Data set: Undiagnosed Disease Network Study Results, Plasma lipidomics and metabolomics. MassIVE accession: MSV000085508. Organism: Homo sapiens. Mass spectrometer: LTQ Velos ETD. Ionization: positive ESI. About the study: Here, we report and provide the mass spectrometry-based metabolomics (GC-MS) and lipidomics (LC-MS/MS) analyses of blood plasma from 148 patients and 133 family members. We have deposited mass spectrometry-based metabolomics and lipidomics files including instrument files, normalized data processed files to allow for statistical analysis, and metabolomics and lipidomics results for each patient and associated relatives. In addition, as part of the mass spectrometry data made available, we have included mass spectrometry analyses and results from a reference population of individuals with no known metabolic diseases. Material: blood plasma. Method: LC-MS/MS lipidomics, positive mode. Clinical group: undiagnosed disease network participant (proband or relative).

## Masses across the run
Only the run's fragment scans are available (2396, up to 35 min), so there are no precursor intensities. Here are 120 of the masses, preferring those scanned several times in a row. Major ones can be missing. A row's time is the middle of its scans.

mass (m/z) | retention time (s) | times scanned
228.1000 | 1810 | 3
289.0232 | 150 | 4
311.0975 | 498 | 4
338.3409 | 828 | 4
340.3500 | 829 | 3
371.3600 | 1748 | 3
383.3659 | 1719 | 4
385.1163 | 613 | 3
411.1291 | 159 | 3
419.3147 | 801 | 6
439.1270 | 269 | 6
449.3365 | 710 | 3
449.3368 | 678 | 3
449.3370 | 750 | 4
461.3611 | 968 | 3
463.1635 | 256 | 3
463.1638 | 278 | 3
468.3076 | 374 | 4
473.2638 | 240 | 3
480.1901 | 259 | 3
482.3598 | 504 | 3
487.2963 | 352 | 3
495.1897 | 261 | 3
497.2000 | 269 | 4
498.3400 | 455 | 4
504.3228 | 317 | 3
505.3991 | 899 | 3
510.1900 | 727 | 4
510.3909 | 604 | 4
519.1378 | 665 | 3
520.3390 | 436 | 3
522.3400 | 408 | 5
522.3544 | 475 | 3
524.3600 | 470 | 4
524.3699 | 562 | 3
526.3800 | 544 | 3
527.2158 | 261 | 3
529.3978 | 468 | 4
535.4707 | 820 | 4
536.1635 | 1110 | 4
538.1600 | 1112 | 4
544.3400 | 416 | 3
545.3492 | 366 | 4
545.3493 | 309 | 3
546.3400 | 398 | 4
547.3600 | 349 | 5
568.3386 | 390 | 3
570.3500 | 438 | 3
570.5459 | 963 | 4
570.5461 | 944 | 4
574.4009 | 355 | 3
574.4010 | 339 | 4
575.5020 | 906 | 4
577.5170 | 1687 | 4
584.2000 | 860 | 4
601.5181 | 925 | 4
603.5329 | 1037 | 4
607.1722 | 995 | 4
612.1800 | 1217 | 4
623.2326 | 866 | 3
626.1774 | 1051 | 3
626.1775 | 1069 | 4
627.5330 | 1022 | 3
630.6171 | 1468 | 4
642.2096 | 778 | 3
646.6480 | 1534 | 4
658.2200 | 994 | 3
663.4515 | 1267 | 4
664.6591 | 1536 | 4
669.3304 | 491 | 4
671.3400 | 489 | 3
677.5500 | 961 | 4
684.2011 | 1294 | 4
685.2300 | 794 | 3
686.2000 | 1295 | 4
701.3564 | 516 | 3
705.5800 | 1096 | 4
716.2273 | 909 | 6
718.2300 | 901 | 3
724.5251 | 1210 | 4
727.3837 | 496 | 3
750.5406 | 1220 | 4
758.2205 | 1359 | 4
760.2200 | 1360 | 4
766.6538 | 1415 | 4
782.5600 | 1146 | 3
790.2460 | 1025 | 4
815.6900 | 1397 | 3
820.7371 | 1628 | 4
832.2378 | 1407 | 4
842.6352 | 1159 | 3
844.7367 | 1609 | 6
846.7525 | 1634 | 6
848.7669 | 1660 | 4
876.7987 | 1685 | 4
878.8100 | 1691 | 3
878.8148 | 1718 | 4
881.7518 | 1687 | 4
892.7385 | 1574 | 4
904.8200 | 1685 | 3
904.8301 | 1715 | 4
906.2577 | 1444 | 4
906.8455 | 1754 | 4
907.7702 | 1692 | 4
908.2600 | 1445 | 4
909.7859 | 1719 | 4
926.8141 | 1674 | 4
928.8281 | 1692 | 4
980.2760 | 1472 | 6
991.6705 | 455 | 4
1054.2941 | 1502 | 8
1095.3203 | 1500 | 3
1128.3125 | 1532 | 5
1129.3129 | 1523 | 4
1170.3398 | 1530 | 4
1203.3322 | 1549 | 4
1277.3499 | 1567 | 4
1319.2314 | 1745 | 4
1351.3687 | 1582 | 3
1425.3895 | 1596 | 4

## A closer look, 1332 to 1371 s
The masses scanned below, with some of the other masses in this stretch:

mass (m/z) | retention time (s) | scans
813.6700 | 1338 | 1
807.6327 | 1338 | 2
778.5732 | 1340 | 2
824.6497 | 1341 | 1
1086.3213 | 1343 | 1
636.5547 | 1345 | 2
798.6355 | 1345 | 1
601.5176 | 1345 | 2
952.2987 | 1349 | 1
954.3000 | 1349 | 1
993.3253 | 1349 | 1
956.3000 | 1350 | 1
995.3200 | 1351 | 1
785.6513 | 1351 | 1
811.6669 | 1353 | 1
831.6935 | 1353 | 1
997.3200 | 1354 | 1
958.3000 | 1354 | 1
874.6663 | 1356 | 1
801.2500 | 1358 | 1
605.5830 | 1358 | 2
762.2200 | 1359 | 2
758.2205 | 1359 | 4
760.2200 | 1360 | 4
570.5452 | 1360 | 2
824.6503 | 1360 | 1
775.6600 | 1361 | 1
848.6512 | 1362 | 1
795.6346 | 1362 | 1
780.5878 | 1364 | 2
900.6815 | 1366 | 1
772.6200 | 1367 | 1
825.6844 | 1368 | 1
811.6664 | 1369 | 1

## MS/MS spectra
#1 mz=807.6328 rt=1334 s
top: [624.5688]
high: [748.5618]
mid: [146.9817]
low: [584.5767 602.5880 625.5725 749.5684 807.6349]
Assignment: Tentatively the lipid SM 40:2;O2 (C45H89N2O6P, [M+Na]+).
Annotated peaks: 146.9817 C2H5NaO4P+ | 748.5618 C42H80NNaO6P+ (C3H9N lost) | 807.6349 precursor

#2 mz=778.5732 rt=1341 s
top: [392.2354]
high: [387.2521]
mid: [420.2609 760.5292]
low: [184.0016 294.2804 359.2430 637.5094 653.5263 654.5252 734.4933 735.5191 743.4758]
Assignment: Tentative composition C45H81NO7P+. This scan alone may not settle the call.
Annotated peaks: 387.2521 C24H35O4+ | 653.5263 C39H74O5P+

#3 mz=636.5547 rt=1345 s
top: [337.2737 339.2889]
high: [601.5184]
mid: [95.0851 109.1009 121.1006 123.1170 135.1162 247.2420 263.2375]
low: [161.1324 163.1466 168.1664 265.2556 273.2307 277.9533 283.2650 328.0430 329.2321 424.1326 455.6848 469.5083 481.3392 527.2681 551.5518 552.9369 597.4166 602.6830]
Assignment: The fragments point to diacylglycerol: DG 18:1_18:2, C39H70O5, [M+NH4]+.
Annotated peaks: 95.0851 C7H11+ | 109.1009 C8H13+ | 121.1006 C9H13+ | 123.1170 C9H15+ | 135.1162 C10H15+ | 161.1324 C12H17+ | 247.2420 C18H31+ | 263.2375 C18H31O+ | 337.2737 C21H37O3+ | 339.2889 C21H39O3+ | 601.5184 C39H69O4+ (H2O + NH3 lost)

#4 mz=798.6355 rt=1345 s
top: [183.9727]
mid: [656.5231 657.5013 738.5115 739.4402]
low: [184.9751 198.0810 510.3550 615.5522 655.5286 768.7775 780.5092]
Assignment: Tentative composition C46H89NO7P+. This scan alone may not settle the call. Much of the strong signal is not assigned to this ion.

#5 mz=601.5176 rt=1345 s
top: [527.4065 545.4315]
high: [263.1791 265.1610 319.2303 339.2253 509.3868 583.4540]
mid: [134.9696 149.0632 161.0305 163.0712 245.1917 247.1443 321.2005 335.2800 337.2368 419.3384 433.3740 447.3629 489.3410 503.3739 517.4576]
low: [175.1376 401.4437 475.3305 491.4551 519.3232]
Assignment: Comes out with scan 3, and together they fit one molecule, C39H70O5, as [M+NH4]+ there and [M+H-H2O]+ here. That would make the ion C39H69O4+.

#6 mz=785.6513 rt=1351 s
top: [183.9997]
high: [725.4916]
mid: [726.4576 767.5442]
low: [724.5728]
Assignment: Probably SM 40:2;O2, C45H89N2O6P, as [M+H]+.
Annotated peaks: 183.9997 C3H7NO6P+

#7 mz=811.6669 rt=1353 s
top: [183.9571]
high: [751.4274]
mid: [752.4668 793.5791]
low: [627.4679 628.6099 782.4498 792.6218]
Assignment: Tentative composition C47H92N2O6P+. This scan alone may not settle the call.

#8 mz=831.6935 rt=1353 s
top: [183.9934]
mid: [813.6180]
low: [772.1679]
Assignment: Tentative composition C47H96N2O7P+. This scan alone may not settle the call.

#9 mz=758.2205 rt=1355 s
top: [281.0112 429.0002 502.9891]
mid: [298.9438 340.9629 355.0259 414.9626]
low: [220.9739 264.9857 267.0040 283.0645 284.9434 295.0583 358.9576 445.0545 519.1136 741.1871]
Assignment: Likely siloxane background ion. This scan alone may not settle the call.

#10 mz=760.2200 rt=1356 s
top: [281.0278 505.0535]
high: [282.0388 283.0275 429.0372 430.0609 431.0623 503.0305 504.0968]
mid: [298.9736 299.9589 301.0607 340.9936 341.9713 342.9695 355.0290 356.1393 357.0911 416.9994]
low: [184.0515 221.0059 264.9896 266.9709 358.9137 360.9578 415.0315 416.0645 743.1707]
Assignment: Likely siloxane background ion. This scan alone may not settle the call.

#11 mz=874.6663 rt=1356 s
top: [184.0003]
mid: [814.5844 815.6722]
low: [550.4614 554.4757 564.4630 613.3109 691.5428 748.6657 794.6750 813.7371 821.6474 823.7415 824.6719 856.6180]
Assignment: C52H93NO7P+; most likely C52H92NO7P as [M+H]+. No structure assigned. This scan alone may not settle the call.
Annotated peaks: 184.0003 C3H7NO6P+ | 814.5844 C49H83O7P+•

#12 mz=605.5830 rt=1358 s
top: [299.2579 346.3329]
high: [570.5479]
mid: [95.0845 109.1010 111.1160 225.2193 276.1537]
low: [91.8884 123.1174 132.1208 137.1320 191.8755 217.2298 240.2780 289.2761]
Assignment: Likely inorganic or metal-containing ion. This scan alone may not settle the call.

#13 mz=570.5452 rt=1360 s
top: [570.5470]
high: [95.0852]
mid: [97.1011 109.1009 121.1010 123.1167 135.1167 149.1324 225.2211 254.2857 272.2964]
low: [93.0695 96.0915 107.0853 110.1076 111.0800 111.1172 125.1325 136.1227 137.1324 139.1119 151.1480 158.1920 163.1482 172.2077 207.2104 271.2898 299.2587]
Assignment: Small ions: 163.1482 C12H19+, 151.1480 C11H19+, 149.1324 C11H17+, 139.1119 C9H15O+, 137.1324 C10H17+, 135.1167 C10H15+, 125.1325 C9H17+, 123.1167 C9H15+, 121.1010 C9H13+, 111.1172 C8H15+, 109.1009 C8H13+, 107.0853 C8H11+, 97.1011 C7H13+, 95.0852 C7H11+, 93.0695 C7H9+.

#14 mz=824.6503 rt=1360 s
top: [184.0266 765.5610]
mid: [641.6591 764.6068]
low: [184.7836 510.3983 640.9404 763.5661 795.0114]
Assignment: Tentative composition C48H91NO7P+.

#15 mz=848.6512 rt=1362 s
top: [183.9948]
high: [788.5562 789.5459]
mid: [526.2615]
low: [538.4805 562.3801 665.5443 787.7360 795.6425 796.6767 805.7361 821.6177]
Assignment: C50H91NO7P+; most likely C50H90NO7P as [M+H]+. No structure assigned. This scan alone may not settle the call.

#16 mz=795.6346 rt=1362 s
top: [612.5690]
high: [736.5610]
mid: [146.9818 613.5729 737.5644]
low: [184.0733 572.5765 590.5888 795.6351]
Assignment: C44H89N2NaO6P+; most likely C44H89N2O6P as [M+Na]+. No structure assigned. Likely class: Sphingolipids.
Annotated peaks: 146.9818 C2H5NaO4P+ | 736.5610 C41H80NNaO6P+ (C3H9N lost) | 795.6351 precursor

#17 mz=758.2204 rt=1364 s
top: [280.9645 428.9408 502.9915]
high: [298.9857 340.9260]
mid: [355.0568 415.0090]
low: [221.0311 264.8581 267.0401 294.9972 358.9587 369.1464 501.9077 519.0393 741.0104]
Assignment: Likely siloxane background ion. This scan alone may not settle the call.

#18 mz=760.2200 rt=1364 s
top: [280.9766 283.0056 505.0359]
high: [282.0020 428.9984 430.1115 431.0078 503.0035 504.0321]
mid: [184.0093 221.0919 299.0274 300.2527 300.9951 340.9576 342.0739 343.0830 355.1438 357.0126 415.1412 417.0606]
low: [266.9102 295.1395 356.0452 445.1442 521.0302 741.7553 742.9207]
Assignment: Likely siloxane background ion. This scan alone may not settle the call.

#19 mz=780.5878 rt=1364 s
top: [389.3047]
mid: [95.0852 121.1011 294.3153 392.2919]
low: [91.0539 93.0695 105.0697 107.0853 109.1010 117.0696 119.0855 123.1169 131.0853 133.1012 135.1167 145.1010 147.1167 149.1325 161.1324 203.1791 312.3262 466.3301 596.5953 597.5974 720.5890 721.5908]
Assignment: Composition C45H83NO7P+; not identified further. Likely class: Glycerophospholipids.
Annotated peaks: 93.0695 C7H9+ | 95.0852 C7H11+ | 121.1011 C9H13+ | 294.3153 C20H40N+ | 389.3047 C25H41O3+ | 392.2919 C20H43NO4P+

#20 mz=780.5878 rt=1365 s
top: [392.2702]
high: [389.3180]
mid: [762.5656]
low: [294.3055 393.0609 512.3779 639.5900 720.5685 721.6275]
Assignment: Tentative composition C45H83NO7P+.

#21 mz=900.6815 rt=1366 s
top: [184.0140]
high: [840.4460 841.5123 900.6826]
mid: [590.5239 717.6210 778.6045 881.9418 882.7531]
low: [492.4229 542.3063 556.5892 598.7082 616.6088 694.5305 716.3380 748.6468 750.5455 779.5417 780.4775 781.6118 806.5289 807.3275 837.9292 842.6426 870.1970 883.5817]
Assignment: Tentative composition C54H95NO7P+. This scan alone may not settle the call.

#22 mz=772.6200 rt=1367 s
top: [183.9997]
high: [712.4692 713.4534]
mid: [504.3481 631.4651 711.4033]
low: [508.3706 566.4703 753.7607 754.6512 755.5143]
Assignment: Probably PC O-36:2, C44H86NO7P, as [M+H]+. This scan alone may not settle the call.
Annotated peaks: 183.9997 C3H7NO6P+

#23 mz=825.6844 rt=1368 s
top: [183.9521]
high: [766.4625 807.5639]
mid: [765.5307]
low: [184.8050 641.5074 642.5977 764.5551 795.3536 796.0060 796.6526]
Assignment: Tentative composition C48H94N2O6P+. This scan alone may not settle the call. Much of the strong signal is not assigned to this ion.

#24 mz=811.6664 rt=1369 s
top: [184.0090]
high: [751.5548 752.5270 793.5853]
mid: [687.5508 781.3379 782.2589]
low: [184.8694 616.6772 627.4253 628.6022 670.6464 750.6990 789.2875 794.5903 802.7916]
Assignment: Tentative composition C47H92N2O6P+. This scan alone may not settle the call. Much of the strong signal is not assigned to this ion.

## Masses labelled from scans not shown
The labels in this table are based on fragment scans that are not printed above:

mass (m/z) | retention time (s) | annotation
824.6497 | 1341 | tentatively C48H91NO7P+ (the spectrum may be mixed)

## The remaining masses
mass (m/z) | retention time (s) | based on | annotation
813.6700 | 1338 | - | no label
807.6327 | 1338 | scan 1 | tentatively SM 40:2;O2, C45H89N2O6P [M+Na]+
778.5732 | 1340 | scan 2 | tentatively C45H81NO7P+
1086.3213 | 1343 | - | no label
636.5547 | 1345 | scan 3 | DG 18:1_18:2, C39H70O5 [M+NH4]+
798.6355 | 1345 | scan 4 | tentatively C46H89NO7P+ (the spectrum may be mixed)
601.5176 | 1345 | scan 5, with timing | probably [M+H-H2O]+ of the molecule that gives 636.5547 (DG 18:1_18:2)
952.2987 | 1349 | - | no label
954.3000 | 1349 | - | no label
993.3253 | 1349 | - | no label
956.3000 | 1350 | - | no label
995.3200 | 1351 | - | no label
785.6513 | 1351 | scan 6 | likely SM 40:2;O2, C45H89N2O6P [M+H]+
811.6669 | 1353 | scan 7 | tentatively C47H92N2O6P+
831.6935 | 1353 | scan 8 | tentatively C47H96N2O7P+
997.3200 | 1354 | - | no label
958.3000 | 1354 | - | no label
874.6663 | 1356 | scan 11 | probably C52H92NO7P [M+H]+
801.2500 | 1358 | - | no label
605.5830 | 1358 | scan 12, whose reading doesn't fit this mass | no label
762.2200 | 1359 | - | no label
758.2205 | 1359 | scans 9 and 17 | probably a siloxane background ion
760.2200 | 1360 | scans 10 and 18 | probably a siloxane background ion
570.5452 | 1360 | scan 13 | no label
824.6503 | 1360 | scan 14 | tentatively C48H91NO7P+
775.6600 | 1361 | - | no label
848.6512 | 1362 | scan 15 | probably C50H90NO7P [M+H]+
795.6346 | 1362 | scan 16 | probably C44H89N2O6P [M+Na]+
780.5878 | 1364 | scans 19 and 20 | C45H83NO7P+
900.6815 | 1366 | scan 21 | tentatively C54H95NO7P+
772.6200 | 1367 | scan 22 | likely PC O-36:2, C44H86NO7P [M+H]+
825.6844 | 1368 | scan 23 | tentatively C48H94N2O6P+ (the spectrum may be mixed)
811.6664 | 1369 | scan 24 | tentatively C47H92N2O6P+ (the spectrum may be mixed)

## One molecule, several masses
- At 1345 s, 2 masses probably come from one molecule, DG 18:1_18:2 (C39H70O5): 636.5547 [M+NH4]+ and 601.5176 [M+H-H2O]+.